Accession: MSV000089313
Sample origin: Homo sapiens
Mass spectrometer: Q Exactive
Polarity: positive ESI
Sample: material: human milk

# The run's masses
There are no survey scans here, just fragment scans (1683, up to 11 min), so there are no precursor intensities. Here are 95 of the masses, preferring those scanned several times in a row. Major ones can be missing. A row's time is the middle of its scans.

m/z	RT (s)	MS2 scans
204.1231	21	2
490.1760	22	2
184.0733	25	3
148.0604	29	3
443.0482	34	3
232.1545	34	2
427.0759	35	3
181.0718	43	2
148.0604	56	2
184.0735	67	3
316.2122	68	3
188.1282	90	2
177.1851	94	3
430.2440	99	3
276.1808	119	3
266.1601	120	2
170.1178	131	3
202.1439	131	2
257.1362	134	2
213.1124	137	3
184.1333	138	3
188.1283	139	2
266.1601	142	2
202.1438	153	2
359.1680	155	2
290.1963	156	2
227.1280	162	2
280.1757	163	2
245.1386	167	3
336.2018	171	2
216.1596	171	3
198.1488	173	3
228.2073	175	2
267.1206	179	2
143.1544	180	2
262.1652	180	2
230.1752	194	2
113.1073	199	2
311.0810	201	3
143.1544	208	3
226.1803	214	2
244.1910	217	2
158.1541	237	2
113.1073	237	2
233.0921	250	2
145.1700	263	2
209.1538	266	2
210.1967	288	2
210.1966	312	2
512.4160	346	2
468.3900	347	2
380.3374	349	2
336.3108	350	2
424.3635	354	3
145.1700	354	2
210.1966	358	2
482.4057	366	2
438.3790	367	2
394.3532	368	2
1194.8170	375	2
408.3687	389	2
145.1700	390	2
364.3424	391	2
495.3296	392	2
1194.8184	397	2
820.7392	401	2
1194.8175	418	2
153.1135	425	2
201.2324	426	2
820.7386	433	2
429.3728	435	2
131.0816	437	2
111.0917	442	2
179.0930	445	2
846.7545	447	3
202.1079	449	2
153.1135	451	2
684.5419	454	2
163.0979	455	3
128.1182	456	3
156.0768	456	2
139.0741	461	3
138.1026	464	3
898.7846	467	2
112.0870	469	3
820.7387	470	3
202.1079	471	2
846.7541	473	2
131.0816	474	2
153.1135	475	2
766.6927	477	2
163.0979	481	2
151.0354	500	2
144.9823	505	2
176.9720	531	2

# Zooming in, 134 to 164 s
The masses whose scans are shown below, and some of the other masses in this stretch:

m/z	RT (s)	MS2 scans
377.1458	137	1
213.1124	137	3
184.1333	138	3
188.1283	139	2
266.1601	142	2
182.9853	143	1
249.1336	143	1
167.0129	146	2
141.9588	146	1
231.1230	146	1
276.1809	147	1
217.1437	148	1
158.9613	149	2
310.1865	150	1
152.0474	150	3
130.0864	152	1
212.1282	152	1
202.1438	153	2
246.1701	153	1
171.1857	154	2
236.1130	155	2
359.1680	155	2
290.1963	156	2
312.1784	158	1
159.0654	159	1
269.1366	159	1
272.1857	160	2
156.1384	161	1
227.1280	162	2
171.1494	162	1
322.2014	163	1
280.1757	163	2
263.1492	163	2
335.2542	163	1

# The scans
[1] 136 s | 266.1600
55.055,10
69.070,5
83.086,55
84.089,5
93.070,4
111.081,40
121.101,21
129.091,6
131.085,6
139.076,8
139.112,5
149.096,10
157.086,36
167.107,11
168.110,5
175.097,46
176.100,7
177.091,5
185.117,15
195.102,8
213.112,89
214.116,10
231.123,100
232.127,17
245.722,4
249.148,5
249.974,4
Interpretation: Precursor loses H2O + NH3 to 231.123, C3H9NO2 to 175.097. Fragments: 231.123 C11H19O5+, 213.112 C11H17O4+, 175.097 C8H15O4+, 157.086 C8H13O3+, 111.081 C7H11O+, 83.086 C6H11+. Tentatively the lipid MG 8:1;O2 (C11H20O6, [M+NH4]+).

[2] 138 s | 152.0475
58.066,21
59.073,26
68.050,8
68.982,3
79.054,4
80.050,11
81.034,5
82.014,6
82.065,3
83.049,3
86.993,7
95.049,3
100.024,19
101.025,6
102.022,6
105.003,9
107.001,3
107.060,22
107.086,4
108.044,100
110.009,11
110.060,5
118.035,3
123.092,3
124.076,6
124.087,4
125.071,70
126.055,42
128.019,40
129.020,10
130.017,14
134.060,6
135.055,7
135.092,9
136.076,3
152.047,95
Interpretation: Ion formula probably C6H11KNO+. This ion alone may not settle the call. Much of the strong signal is not assigned to this ion.

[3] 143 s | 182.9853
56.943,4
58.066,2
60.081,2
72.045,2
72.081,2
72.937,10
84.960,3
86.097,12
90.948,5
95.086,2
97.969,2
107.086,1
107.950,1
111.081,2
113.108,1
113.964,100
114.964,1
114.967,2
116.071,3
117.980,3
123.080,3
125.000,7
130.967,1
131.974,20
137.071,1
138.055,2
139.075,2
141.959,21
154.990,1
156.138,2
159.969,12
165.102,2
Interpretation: Likely inorganic or metal-containing ion.

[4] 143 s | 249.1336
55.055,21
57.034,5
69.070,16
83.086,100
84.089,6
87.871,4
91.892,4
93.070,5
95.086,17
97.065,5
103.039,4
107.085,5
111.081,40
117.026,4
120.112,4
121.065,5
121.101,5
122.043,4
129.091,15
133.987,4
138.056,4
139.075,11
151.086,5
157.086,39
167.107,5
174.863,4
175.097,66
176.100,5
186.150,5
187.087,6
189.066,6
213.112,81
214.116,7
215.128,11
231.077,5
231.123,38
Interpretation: Comes out with scan 1, and the two masses fit one molecule, C11H20O6, as [M+NH4]+ there and [M+H]+ here. Precursor loses H2O to 231.123, 2 H2O to 213.112, C6H12O6 to 69.070. Fragments: 213.112 C11H17O4+, 83.086 C6H11+. Tentatively the lipid MG 8:1;O2 (C11H20O6, [M+H]+).

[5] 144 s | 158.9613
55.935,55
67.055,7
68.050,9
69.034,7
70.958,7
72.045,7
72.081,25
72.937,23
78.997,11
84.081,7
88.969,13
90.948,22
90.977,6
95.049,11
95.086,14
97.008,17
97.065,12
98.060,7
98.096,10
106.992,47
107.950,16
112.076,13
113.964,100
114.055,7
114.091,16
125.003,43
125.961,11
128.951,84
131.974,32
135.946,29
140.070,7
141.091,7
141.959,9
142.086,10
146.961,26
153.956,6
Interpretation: Likely salt cluster ion.

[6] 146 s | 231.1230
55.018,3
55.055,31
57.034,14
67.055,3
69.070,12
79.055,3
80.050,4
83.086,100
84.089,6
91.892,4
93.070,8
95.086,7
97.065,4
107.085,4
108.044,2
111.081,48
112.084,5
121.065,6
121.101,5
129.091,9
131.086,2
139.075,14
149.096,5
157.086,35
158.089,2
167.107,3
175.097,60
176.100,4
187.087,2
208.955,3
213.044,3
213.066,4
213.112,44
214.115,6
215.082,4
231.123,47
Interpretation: Appears at about the same time as scan 1, and together they fit one molecule, C11H20O6, as [M+NH4]+ there and [M+H-H2O]+ here. So this ion is probably C11H19O5+.

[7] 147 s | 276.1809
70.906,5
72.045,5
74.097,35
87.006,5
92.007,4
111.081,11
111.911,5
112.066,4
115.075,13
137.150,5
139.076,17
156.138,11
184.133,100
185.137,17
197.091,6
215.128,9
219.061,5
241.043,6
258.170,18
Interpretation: Assigned ions: 258.170 C13H24NO4+, 184.133 C10H18NO2+, 74.097 C4H12N+. C13H26NO5+; most likely C13H25NO5 as [M+H]+. No structure assigned.

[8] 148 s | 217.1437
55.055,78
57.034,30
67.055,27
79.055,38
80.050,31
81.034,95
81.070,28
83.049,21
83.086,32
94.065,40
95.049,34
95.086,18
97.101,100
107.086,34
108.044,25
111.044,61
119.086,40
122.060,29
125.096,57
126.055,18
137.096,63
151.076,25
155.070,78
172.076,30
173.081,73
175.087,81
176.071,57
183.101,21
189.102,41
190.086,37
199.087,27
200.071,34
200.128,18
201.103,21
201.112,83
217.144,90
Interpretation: Peaks explained: 201.112 C10H17O4+, 97.101 C7H13+, 81.034 C5H5O+. Tentatively the lipid MG 8:1 (C11H20O4, [M+H]+).

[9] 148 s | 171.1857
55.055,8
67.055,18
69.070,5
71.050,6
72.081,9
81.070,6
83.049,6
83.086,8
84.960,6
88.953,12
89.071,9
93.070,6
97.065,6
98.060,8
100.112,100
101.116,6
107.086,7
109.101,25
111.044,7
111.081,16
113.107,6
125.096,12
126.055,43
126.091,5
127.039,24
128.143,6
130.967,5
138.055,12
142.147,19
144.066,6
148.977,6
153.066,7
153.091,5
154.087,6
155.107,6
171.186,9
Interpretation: Fragments: 100.112 C6H14N+, 72.081 C4H10N+, 67.055 C5H7+, 55.055 C4H7+. C10H23N2+; most likely C10H22N2 as [M+H]+. No structure assigned.

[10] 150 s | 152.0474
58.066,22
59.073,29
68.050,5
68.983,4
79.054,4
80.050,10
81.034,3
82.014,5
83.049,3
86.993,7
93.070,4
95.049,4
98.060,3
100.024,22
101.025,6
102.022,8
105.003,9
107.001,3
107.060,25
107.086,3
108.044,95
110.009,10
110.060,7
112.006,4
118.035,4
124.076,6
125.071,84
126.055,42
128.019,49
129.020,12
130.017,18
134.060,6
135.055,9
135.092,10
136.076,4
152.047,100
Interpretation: Low-mass fragments fit 108.044 C6H6NO+, 80.050 C5H6N+, 68.050 C4H6N+. No formula scored well. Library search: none.

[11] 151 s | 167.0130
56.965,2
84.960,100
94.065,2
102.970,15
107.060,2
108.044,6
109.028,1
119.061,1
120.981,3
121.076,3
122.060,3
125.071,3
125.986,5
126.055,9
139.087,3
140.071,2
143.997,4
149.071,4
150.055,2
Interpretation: Likely calcium adduct ion: CaC5H7N2O2+.

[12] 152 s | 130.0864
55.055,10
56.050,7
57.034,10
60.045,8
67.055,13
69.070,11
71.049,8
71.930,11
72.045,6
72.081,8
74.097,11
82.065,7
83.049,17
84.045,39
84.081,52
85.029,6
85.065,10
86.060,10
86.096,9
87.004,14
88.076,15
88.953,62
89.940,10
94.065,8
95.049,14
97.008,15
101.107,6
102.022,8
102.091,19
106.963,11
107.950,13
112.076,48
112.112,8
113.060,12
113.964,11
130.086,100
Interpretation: Precursor loses H2O to 112.076, CO to 102.091, CH2O2 to 84.081, C2H6O to 84.045. Assigned ions: 112.076 C6H10NO+, 102.091 C5H12NO+, 84.081 C5H10N+, 84.045 C4H6NO+. C6H12NO2+; most likely C6H11NO2 as [M+H]+. No structure assigned.

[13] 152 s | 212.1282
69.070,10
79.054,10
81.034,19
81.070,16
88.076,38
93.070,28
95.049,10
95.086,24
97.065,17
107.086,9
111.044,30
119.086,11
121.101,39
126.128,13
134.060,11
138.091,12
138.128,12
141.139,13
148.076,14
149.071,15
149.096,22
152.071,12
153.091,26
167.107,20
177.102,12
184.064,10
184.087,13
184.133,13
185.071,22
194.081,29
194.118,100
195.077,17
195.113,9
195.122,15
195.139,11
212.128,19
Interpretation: Assigned ions: 194.118 C11H16NO2+, 121.101 C9H13+. Ion formula C11H18NO3+; adduct and structure open.

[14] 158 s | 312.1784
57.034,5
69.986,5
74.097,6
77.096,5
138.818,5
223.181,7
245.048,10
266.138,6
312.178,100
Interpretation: Precursor loses C2H6O to 266.138. Ion formula C14H27NNaO5+; adduct and structure open. This ion alone may not settle the call.

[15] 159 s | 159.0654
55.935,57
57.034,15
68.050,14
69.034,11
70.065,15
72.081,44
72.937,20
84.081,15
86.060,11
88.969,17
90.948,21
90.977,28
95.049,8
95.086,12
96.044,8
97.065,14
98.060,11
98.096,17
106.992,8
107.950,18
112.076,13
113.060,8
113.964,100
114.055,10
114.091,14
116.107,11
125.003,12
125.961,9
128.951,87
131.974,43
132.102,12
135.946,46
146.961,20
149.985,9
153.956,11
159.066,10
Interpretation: Low-mass fragments fit 98.060 C5H8NO+, 97.065 C6H9O+, 86.060 C4H8NO+, 68.050 C4H6N+, 57.034 C3H5O+. No formula scored well. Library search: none.

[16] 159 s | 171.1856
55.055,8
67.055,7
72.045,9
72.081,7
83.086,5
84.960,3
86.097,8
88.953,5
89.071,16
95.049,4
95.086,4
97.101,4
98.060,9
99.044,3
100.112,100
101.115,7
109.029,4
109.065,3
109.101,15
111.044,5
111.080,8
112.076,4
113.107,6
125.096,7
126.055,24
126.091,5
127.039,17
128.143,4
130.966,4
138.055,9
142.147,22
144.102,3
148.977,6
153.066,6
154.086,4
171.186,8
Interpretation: Assigned ions: 100.112 C6H14N+, 86.097 C5H12N+, 67.055 C5H7+, 55.055 C4H7+. C10H23N2+; most likely C10H22N2 as [M+H]+. No structure assigned.

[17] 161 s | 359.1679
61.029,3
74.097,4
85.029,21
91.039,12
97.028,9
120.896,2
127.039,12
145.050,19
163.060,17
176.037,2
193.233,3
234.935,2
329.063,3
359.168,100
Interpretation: C15H28NaO8+; most likely C15H28O8 as [M+Na]+. No structure assigned. This ion alone may not settle the call.

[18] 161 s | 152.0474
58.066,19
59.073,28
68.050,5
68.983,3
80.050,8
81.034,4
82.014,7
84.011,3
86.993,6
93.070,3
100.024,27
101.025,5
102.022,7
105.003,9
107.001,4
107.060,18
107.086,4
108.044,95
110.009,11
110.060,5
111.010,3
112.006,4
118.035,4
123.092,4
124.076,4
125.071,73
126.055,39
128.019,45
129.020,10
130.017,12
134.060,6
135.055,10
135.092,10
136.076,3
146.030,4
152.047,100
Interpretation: Low-mass fragments fit 108.044 C6H6NO+, 80.050 C5H6N+, 68.050 C4H6N+, 58.066 C3H8N+. No formula scored well. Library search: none.

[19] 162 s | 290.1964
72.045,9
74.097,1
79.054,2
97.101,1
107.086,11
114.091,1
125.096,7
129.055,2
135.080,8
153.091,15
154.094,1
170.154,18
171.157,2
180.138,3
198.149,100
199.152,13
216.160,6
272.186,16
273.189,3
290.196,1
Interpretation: Fragment formulas: 198.149 C11H20NO2+, 170.154 C10H20NO+. C14H28NO5+; most likely C14H27NO5 as [M+H]+. No structure assigned. Class: Fatty Acyls.
Possible structures for C14H27NO5 [M+H]+ (probability): CN(C)C(=O)CCCCCCCC(=O)OCC(O)CO (in silico), p=12%; other, p=88%

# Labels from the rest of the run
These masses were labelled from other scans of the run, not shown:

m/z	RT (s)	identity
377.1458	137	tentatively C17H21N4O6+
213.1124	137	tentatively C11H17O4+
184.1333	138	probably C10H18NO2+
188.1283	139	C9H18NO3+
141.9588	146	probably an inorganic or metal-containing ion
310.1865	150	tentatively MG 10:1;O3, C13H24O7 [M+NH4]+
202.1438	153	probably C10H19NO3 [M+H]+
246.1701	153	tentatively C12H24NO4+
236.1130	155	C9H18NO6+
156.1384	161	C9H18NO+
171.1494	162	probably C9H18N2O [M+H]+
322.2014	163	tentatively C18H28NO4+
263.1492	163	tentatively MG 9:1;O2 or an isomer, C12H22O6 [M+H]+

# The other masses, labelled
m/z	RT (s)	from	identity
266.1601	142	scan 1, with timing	probably [M+NH4]+ of the molecule that gives 249.1336 (tentatively MG 8:1;O2)
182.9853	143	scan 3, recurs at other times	probably an inorganic or metal-containing ion (perhaps background, or a peak's tail)
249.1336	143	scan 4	tentatively MG 8:1;O2, C11H20O6 [M+H]+
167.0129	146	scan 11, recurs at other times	probably a calcium adduct ion (perhaps background, or a peak's tail)
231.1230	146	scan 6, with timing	probably [M+H-H2O]+ of the molecule that gives 249.1336 (tentatively MG 8:1;O2)
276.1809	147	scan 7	probably C13H25NO5 [M+H]+
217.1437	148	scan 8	tentatively MG 8:1, C11H20O4 [M+H]+
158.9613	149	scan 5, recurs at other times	probably a salt cluster ion (perhaps background, or a peak's tail)
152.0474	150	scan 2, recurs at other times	tentatively C6H11KNO+ (the spectrum may be mixed) (perhaps background, or a peak's tail)
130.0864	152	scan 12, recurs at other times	probably C6H11NO2 [M+H]+ (perhaps background, or a peak's tail)
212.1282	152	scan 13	C11H18NO3+
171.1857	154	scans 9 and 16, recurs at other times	probably C10H22N2 [M+H]+ (perhaps background, or a peak's tail)
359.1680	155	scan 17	probably C15H28O8 [M+Na]+
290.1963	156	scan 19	probably C14H27NO5 [M+H]+
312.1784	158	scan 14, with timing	probably [M+Na]+ of the molecule that gives 290.1963 (C14H27NO5)
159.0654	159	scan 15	unknown
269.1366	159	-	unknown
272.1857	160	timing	probably [M+H-H2O]+ of the molecule that gives 290.1963 (C14H27NO5)
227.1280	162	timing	probably [M+H-2H2O]+ of the molecule that gives 263.1492 (tentatively MG 9:1;O2 or an isomer)
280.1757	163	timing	probably [M+NH4]+ of the molecule that gives 263.1492 (tentatively MG 9:1;O2 or an isomer)
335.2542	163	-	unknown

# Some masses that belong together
- At 143 s, 3 masses probably come from one molecule, tentatively MG 8:1;O2 (C11H20O6): 249.1336 [M+H]+, 266.1601 [M+NH4]+ and 231.1230 [M+H-H2O]+.
- At 156 s, 3 masses probably come from one molecule, C14H27NO5: 290.1963 [M+H]+, 312.1784 [M+Na]+ and 272.1857 [M+H-H2O]+.
- At 163 s, 3 masses probably come from one molecule, tentatively MG 9:1;O2 or an isomer (C12H22O6): 263.1492 [M+H]+, 280.1757 [M+NH4]+ and 227.1280 [M+H-2H2O]+.